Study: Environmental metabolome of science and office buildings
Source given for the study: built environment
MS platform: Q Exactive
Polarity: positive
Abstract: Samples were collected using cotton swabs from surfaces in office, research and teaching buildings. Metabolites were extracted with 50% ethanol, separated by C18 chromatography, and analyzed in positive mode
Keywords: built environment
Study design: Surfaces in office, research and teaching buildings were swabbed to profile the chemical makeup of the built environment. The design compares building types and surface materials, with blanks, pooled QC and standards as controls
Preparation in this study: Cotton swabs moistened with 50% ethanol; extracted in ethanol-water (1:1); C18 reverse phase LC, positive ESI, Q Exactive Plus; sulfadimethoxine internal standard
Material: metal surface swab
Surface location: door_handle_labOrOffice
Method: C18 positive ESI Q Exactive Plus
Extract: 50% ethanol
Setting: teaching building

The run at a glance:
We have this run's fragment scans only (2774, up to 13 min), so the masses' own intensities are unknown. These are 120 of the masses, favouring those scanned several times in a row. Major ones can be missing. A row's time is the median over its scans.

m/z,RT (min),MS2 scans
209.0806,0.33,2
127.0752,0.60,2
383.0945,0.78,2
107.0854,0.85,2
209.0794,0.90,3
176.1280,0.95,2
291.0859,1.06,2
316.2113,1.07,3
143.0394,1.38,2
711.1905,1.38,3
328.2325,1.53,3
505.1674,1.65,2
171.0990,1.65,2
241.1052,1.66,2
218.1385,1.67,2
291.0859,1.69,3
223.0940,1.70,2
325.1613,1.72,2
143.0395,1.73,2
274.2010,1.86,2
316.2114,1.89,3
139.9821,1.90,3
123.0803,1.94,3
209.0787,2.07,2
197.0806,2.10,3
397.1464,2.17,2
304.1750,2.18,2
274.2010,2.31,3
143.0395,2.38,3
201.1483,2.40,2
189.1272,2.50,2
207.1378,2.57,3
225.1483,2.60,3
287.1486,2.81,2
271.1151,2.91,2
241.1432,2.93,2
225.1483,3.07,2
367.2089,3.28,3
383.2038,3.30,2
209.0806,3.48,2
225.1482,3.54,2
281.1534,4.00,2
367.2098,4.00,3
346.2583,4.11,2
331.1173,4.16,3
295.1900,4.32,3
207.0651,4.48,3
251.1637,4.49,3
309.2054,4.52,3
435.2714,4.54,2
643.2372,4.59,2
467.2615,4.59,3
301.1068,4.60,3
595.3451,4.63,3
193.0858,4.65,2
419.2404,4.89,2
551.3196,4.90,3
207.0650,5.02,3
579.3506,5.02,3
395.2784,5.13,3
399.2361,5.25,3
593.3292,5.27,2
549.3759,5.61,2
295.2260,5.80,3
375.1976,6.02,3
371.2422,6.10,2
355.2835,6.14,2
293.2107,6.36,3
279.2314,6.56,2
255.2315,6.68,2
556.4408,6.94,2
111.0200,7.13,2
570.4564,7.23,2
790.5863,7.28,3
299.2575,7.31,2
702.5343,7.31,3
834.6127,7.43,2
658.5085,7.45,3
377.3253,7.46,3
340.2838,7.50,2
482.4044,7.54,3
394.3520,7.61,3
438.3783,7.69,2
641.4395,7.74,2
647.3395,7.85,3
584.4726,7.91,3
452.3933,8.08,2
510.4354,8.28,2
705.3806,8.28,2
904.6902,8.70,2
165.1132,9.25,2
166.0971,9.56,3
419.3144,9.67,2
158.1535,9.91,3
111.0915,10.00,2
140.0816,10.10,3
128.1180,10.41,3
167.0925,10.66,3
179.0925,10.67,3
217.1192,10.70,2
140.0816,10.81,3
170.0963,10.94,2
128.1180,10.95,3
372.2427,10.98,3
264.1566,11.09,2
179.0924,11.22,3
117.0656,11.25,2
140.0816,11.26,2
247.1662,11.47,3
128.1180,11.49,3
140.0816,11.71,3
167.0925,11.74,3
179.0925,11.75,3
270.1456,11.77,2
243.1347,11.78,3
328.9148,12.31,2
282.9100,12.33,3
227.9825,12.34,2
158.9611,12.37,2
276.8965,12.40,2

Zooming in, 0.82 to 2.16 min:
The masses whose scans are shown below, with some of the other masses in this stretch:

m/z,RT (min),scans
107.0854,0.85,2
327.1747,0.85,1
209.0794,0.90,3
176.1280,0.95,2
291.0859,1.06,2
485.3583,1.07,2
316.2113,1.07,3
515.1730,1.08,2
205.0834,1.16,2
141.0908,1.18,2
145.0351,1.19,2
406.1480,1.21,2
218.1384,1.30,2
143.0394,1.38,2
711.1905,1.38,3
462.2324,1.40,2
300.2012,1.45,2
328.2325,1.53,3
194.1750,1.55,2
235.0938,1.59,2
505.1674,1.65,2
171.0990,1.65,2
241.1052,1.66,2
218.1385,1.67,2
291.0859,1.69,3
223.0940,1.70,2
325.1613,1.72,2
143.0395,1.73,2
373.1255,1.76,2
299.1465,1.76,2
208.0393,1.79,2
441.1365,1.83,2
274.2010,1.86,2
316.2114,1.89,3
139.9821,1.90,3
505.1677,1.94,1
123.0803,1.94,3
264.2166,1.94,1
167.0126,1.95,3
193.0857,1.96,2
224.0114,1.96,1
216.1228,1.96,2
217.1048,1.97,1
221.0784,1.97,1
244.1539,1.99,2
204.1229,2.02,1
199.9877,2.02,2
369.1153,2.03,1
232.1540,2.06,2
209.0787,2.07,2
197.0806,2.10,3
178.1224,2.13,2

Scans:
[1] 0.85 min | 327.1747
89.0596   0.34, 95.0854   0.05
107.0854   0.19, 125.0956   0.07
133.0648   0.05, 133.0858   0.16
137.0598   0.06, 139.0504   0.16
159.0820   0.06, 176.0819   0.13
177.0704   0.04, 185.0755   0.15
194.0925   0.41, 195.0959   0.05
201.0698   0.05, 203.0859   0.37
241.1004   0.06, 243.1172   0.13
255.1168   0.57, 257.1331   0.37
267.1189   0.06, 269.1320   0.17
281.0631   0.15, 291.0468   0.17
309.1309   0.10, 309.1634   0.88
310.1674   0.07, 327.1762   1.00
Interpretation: Mass differences fit H2O to 309.1634. By mass alone: 139.0504 C6H7N2O2+, 137.0598 C8H9O2+, 133.0858 C6H13O3+, 125.0956 C8H13O+, 107.0854 C8H11+, 95.0854 C7H11+, 89.0596 C4H9O2+. No confident formula. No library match.

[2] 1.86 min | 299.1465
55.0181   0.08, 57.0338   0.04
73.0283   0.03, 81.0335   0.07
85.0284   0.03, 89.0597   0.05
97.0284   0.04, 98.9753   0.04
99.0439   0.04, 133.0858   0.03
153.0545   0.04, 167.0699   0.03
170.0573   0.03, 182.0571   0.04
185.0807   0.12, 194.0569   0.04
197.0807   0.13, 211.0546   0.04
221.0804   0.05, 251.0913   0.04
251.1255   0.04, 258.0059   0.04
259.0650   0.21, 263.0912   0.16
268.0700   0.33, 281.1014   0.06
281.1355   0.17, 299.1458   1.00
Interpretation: Ion formula probably C13H24NaO6+.

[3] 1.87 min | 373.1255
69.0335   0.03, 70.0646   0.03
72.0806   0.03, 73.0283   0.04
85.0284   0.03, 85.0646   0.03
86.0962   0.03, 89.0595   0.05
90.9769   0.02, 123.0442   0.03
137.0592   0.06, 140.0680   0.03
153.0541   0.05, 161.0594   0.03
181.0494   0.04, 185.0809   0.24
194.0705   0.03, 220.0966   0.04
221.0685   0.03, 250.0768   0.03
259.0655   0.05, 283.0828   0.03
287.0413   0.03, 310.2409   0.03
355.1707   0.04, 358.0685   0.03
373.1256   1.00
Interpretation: By mass alone: 153.0541 C8H9O3+, 123.0442 C7H7O2+, 89.0595 C4H9O2+, 86.0962 C5H12N+, 85.0646 C5H9O+, 85.0284 C4H5O2+, 73.0283 C3H5O2+, 72.0806 C4H10N+, 70.0646 C4H8N+, 69.0335 C4H5O+. No confident formula. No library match.

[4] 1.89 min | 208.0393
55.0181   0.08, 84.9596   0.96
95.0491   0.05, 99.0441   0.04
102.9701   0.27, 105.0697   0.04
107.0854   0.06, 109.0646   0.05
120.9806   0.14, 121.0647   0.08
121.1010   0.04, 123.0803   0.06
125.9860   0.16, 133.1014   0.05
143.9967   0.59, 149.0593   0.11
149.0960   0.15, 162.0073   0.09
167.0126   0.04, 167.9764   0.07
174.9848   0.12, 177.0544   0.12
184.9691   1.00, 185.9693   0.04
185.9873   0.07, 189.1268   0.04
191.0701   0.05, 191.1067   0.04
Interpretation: By mass alone: 55.0181 C3H3O+. No confident formula. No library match.

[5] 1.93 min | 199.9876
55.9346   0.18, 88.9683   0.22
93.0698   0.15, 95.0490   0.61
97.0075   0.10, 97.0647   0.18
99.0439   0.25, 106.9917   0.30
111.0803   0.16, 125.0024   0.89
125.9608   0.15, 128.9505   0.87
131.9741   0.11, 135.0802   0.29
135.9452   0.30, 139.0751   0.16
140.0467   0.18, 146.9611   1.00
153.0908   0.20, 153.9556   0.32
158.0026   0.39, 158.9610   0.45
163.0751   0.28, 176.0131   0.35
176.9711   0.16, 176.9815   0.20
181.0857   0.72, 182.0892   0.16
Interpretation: Likely iron adduct ion: FeC5H8N2O3+. Confidence 0.95.

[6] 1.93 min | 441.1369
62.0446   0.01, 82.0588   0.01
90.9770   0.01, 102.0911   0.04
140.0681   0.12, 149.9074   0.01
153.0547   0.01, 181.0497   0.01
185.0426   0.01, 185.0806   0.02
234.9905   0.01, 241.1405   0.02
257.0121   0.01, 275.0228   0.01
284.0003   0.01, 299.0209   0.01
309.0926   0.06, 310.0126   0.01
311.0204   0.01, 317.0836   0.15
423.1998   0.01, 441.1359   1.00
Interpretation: By mass alone: 153.0547 C8H9O3+, 102.0911 C5H12NO+. No confident formula. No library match.

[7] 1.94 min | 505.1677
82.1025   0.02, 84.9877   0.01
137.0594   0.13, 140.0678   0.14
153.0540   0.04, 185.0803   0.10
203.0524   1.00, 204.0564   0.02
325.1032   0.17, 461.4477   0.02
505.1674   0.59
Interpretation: Tentatively Hovetrichoside A, COc1cc(C(CO)C(OC2OC(CO)C(O)C(O)C2O)c2ccc(O)c(OC)c2)ccc1O or a related isomer (C23H30O11, [M+Na]+). Confidence 0.60.
Annotated peaks: 137.0594: C8H9O2+; 185.0803: C9H13O4+; 203.0524: C6H12NaO6+; 325.1032: C17H18NaO5+; 505.1674: C23H30NaO11+ (precursor)

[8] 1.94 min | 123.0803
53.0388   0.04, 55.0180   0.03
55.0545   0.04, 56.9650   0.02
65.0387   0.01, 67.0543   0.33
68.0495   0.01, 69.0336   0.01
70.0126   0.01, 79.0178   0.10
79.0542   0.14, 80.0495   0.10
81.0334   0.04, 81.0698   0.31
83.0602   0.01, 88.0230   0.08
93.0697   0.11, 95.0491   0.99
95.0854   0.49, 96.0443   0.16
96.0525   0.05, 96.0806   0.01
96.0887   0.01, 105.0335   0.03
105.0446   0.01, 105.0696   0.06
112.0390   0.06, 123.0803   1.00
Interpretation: C8H11O+; most likely C8H10O as [M+H]+. No structure assigned. Confidence 0.85.
Annotated peaks: 55.0545: C4H7+; 67.0543: C5H7+; 79.0178: C5H3O+; 79.0542: C6H7+; 81.0698: C6H9+; 93.0697: C7H9+; 95.0491: C6H7O+; 95.0854: C7H11+; 105.0696: C8H9+; 123.0803: C8H11O+ (precursor)
Ranked candidates for C8H10O [M+H]+: 6% 4-Ethylphenol, CCc1ccc(O)cc1; 3% 2-Phenylethanol, OCCc1ccccc1; 3% 2-Ethylphenol, CCc1ccccc1O; 88% not listed

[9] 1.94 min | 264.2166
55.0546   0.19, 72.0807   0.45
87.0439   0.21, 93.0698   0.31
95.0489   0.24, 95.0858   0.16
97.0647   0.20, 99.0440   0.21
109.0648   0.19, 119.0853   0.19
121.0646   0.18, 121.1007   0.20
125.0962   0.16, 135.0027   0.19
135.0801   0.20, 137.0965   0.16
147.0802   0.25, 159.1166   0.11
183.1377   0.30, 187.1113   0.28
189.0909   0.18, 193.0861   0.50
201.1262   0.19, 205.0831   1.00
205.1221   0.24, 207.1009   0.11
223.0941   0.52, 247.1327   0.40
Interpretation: Ion formula probably C13H30NO4+. The call may need more than this one scan.

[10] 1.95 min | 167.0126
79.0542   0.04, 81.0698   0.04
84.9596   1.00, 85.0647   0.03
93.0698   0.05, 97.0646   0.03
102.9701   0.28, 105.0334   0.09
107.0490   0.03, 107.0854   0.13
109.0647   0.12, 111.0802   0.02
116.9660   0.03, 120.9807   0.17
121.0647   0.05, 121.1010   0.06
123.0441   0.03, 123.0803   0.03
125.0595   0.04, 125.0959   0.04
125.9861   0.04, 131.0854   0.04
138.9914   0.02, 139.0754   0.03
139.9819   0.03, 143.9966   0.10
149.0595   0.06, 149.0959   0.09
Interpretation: Reads as inorganic or metal-containing ion. This scan alone may not settle the call. Confidence 0.78.

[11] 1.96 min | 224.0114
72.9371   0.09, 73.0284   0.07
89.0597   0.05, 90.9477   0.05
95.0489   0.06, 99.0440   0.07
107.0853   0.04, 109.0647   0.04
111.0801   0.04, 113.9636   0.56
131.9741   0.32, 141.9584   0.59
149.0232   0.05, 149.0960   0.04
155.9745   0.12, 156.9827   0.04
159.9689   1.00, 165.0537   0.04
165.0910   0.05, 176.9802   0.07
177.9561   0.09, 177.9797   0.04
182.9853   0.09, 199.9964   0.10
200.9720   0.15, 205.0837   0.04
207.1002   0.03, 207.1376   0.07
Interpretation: Likely iron adduct ion: FeC7H10N3O2+. Confidence 0.86.

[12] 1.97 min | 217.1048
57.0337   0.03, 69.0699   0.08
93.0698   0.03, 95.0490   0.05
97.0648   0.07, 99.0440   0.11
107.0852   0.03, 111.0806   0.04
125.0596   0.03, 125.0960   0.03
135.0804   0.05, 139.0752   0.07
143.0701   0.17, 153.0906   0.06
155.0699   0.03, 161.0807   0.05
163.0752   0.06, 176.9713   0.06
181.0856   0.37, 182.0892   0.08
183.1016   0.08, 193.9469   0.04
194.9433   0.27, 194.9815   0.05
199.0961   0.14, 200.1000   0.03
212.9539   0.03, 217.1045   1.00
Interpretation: Ion formula probably C9H14N4NaO+. This scan alone may not settle the call.

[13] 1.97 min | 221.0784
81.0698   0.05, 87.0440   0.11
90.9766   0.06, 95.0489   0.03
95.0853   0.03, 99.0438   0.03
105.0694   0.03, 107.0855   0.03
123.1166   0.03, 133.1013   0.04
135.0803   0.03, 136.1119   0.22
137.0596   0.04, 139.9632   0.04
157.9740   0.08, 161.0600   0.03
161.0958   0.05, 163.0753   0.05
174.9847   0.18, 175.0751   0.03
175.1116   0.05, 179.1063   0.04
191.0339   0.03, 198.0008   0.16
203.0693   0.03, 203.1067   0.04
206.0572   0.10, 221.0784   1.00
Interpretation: C10H14NaO4+; most likely C10H14O4 as [M+Na]+. No structure assigned.

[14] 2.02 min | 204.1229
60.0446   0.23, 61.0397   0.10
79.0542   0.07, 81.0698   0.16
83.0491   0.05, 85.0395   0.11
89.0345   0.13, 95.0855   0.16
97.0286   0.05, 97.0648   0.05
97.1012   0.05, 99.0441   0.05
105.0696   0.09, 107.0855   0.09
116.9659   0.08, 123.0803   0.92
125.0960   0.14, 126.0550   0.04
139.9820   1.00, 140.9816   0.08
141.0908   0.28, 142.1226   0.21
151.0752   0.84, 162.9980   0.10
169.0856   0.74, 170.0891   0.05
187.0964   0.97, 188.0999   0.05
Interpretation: Ion formula C9H18NO4+; adduct and structure open. Confidence 1.00.
Annotated peaks: 79.0542: C6H7+; 81.0698: C6H9+; 83.0491: C5H7O+; 95.0855: C7H11+; 97.0286: C5H5O2+; 97.0648: C6H9O+; 97.1012: C7H13+; 99.0441: C5H7O2+; 105.0696: C8H9+; 107.0855: C8H11+; 123.0803: C8H11O+; 125.0960: C8H13O+; 141.0908: C8H13O2+; 151.0752: C9H11O2+; 169.0856: C9H13O3+; 187.0964: C9H15O4+

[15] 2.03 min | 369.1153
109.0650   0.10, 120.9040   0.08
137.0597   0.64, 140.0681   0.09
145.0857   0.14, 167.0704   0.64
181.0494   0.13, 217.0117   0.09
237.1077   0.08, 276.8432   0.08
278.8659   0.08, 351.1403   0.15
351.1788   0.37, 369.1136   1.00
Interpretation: Ion formula probably C15H22NaO9+. This scan alone may not settle the call. Confidence 0.77.
Annotated peaks: 109.0650: C7H9O+; 137.0597: C8H9O2+; 145.0857: C7H13O3+; 167.0704: C9H11O3+; 181.0494: C9H9O4+; 369.1136: C15H22NaO9+ (precursor)
Ranked candidates for C15H22O9 [M+Na]+: 9% Deutzioside, CC1=COC(OC2OC(CO)C(O)C(O)C2O)C2C3OC3C(O)C12; 4% CC(=O)OCC1OC(OC(C)=O)C2OC(C)(C)OC2C1OC(C)=O; 87% not listed

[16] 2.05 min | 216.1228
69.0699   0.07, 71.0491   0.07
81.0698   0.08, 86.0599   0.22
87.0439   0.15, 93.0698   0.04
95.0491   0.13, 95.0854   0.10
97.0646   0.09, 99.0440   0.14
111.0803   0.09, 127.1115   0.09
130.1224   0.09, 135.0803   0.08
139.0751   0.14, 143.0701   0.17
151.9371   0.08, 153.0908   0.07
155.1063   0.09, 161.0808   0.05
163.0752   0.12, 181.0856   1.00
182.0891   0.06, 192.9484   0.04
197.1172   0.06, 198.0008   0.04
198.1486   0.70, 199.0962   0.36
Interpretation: Comes out with scan 13, and together they fit one molecule, C10H14O4, as [M+Na]+ there and [M+NH4]+ here. That would make the ion C10H18NO4+.
Annotated peaks: 69.0699: C5H9+; 71.0491: C4H7O+; 81.0698: C6H9+; 87.0439: C4H7O2+; 93.0698: C7H9+; 95.0491: C6H7O+; 95.0854: C7H11+; 97.0646: C6H9O+; 99.0440: C5H7O2+; 111.0803: C7H11O+; 127.1115: C8H15O+; 135.0803: C9H11O+; 139.0751: C8H11O2+; 143.0701: C7H11O3+; 153.0908: C9H13O2+; 155.1063: C9H15O2+; 161.0808: C7H13O4+; 163.0752: C10H11O2+; 181.0856: C10H13O3+; 199.0962: C10H15O4+

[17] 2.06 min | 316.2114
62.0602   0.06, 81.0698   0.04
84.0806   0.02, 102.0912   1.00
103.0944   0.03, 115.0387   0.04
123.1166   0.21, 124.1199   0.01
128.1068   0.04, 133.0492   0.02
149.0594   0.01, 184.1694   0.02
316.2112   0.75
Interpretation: C16H30NO5+; most likely C16H29NO5 as [M+H]+. No structure assigned. Confidence 0.92.
Annotated peaks: 62.0602: C2H8NO+; 102.0912: C5H12NO+; 123.1166: C9H15+; 316.2112: C16H30NO5+ (precursor)
Ranked candidates for C16H29NO5 [M+H]+: 11% COC(=O)CCC(=O)OCCN1C(C)(C)CC(O)CC1(C)C; 3% CC1(C)CC(OC(=O)CCCC(=O)O)CC(C)(C)N1CCO (in silico); 3% COC(=O)CCC(=O)OC1CC(C)(C)N(CCO)C(C)(C)C1 (in silico); 83% not listed

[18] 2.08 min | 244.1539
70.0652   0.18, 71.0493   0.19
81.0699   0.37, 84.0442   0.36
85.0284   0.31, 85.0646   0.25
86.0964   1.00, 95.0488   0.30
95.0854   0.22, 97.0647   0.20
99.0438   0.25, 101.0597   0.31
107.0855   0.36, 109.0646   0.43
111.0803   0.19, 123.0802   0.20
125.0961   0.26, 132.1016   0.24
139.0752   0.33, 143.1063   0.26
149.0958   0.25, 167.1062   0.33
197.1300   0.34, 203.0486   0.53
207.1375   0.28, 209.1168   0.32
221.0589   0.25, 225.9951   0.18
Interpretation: Ion formula C12H22NO4+; adduct and structure open. Confidence 0.93.
Annotated peaks: 71.0493: C4H7O+; 81.0699: C6H9+; 85.0284: C4H5O2+; 85.0646: C5H9O+; 95.0488: C6H7O+; 95.0854: C7H11+; 97.0647: C6H9O+; 99.0438: C5H7O2+; 101.0597: C5H9O2+; 107.0855: C8H11+; 109.0646: C7H9O+; 111.0803: C7H11O+; 123.0802: C8H11O+; 125.0961: C8H13O+; 139.0752: C8H11O2+; 143.1063: C8H15O2+; 149.0958: C10H13O+; 167.1062: C10H15O2+; 209.1168: C12H17O3+

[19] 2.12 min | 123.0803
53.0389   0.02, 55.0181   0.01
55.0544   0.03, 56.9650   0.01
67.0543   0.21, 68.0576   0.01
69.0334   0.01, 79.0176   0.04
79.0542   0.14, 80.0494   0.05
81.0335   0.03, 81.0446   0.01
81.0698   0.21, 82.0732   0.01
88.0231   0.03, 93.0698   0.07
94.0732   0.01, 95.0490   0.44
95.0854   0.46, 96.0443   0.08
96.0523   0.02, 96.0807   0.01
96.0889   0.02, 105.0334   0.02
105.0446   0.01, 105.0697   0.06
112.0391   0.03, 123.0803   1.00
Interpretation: Ion formula C8H11O+; adduct and structure open. Confidence 1.00.
Annotated peaks: 53.0389: C4H5+; 55.0544: C4H7+; 67.0543: C5H7+; 79.0176: C5H3O+; 79.0542: C6H7+; 81.0335: C5H5O+; 81.0698: C6H9+; 93.0698: C7H9+; 95.0490: C6H7O+; 95.0854: C7H11+; 105.0697: C8H9+; 123.0803: C8H11O+ (precursor)

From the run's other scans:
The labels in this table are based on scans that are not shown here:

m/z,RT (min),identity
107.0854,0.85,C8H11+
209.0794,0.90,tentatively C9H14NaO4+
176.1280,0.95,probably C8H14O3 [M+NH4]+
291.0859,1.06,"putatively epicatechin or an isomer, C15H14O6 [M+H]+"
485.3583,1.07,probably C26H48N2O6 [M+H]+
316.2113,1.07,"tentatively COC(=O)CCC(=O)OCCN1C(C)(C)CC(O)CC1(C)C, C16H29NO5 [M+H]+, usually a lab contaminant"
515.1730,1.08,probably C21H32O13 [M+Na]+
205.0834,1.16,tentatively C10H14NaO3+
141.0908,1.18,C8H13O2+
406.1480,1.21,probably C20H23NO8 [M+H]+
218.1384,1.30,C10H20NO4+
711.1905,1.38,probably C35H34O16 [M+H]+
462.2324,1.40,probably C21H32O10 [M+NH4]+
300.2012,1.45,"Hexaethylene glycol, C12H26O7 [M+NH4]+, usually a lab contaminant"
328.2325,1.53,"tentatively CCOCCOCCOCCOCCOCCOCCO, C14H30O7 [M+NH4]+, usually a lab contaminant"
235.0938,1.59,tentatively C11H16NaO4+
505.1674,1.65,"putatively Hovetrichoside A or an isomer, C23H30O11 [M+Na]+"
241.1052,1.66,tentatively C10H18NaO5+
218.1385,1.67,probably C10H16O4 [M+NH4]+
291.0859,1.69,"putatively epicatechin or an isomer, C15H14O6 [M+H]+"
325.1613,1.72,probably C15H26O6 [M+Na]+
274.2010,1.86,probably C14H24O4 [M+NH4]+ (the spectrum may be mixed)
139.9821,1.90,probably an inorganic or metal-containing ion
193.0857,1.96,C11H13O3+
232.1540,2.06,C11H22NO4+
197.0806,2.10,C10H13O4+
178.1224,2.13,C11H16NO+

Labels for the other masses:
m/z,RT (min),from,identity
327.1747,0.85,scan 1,unassigned
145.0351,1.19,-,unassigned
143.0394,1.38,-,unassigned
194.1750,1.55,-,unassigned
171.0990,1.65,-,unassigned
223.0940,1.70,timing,probably [M+Na]+ of the molecule that gives 218.1385 (C10H16O4)
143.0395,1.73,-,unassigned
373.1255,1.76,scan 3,unassigned
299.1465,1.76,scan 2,tentatively C13H24NaO6+
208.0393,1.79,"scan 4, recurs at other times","unassigned (perhaps background, or a peak's tail)"
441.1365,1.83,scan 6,unassigned
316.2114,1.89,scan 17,probably C16H29NO5 [M+H]+
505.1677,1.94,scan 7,"tentatively Hovetrichoside A or an isomer, C23H30O11 [M+Na]+"
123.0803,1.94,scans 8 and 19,probably C8H10O [M+H]+
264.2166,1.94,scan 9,tentatively C13H30NO4+
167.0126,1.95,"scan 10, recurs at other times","probably an inorganic or metal-containing ion (perhaps background, or a peak's tail)"
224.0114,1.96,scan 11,probably an iron adduct ion
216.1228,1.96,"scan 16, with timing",probably [M+NH4]+ of the molecule that gives 221.0784 (C10H14O4)
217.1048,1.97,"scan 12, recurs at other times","tentatively C9H14N4NaO+ (perhaps background, or a peak's tail)"
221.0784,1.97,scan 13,probably C10H14O4 [M+Na]+
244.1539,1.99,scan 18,C12H22NO4+
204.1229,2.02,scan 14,C9H18NO4+
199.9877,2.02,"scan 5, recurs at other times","probably an iron adduct ion (perhaps background, or a peak's tail)"
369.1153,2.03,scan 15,tentatively C15H22NaO9+
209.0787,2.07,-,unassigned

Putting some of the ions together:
- At 1.67 min, 2 masses probably come from one molecule, C10H16O4: 218.1385 [M+NH4]+ and 223.0940 [M+Na]+.
- At 1.97 min, 2 masses probably come from one molecule, C10H14O4: 221.0784 [M+Na]+ and 216.1228 [M+NH4]+.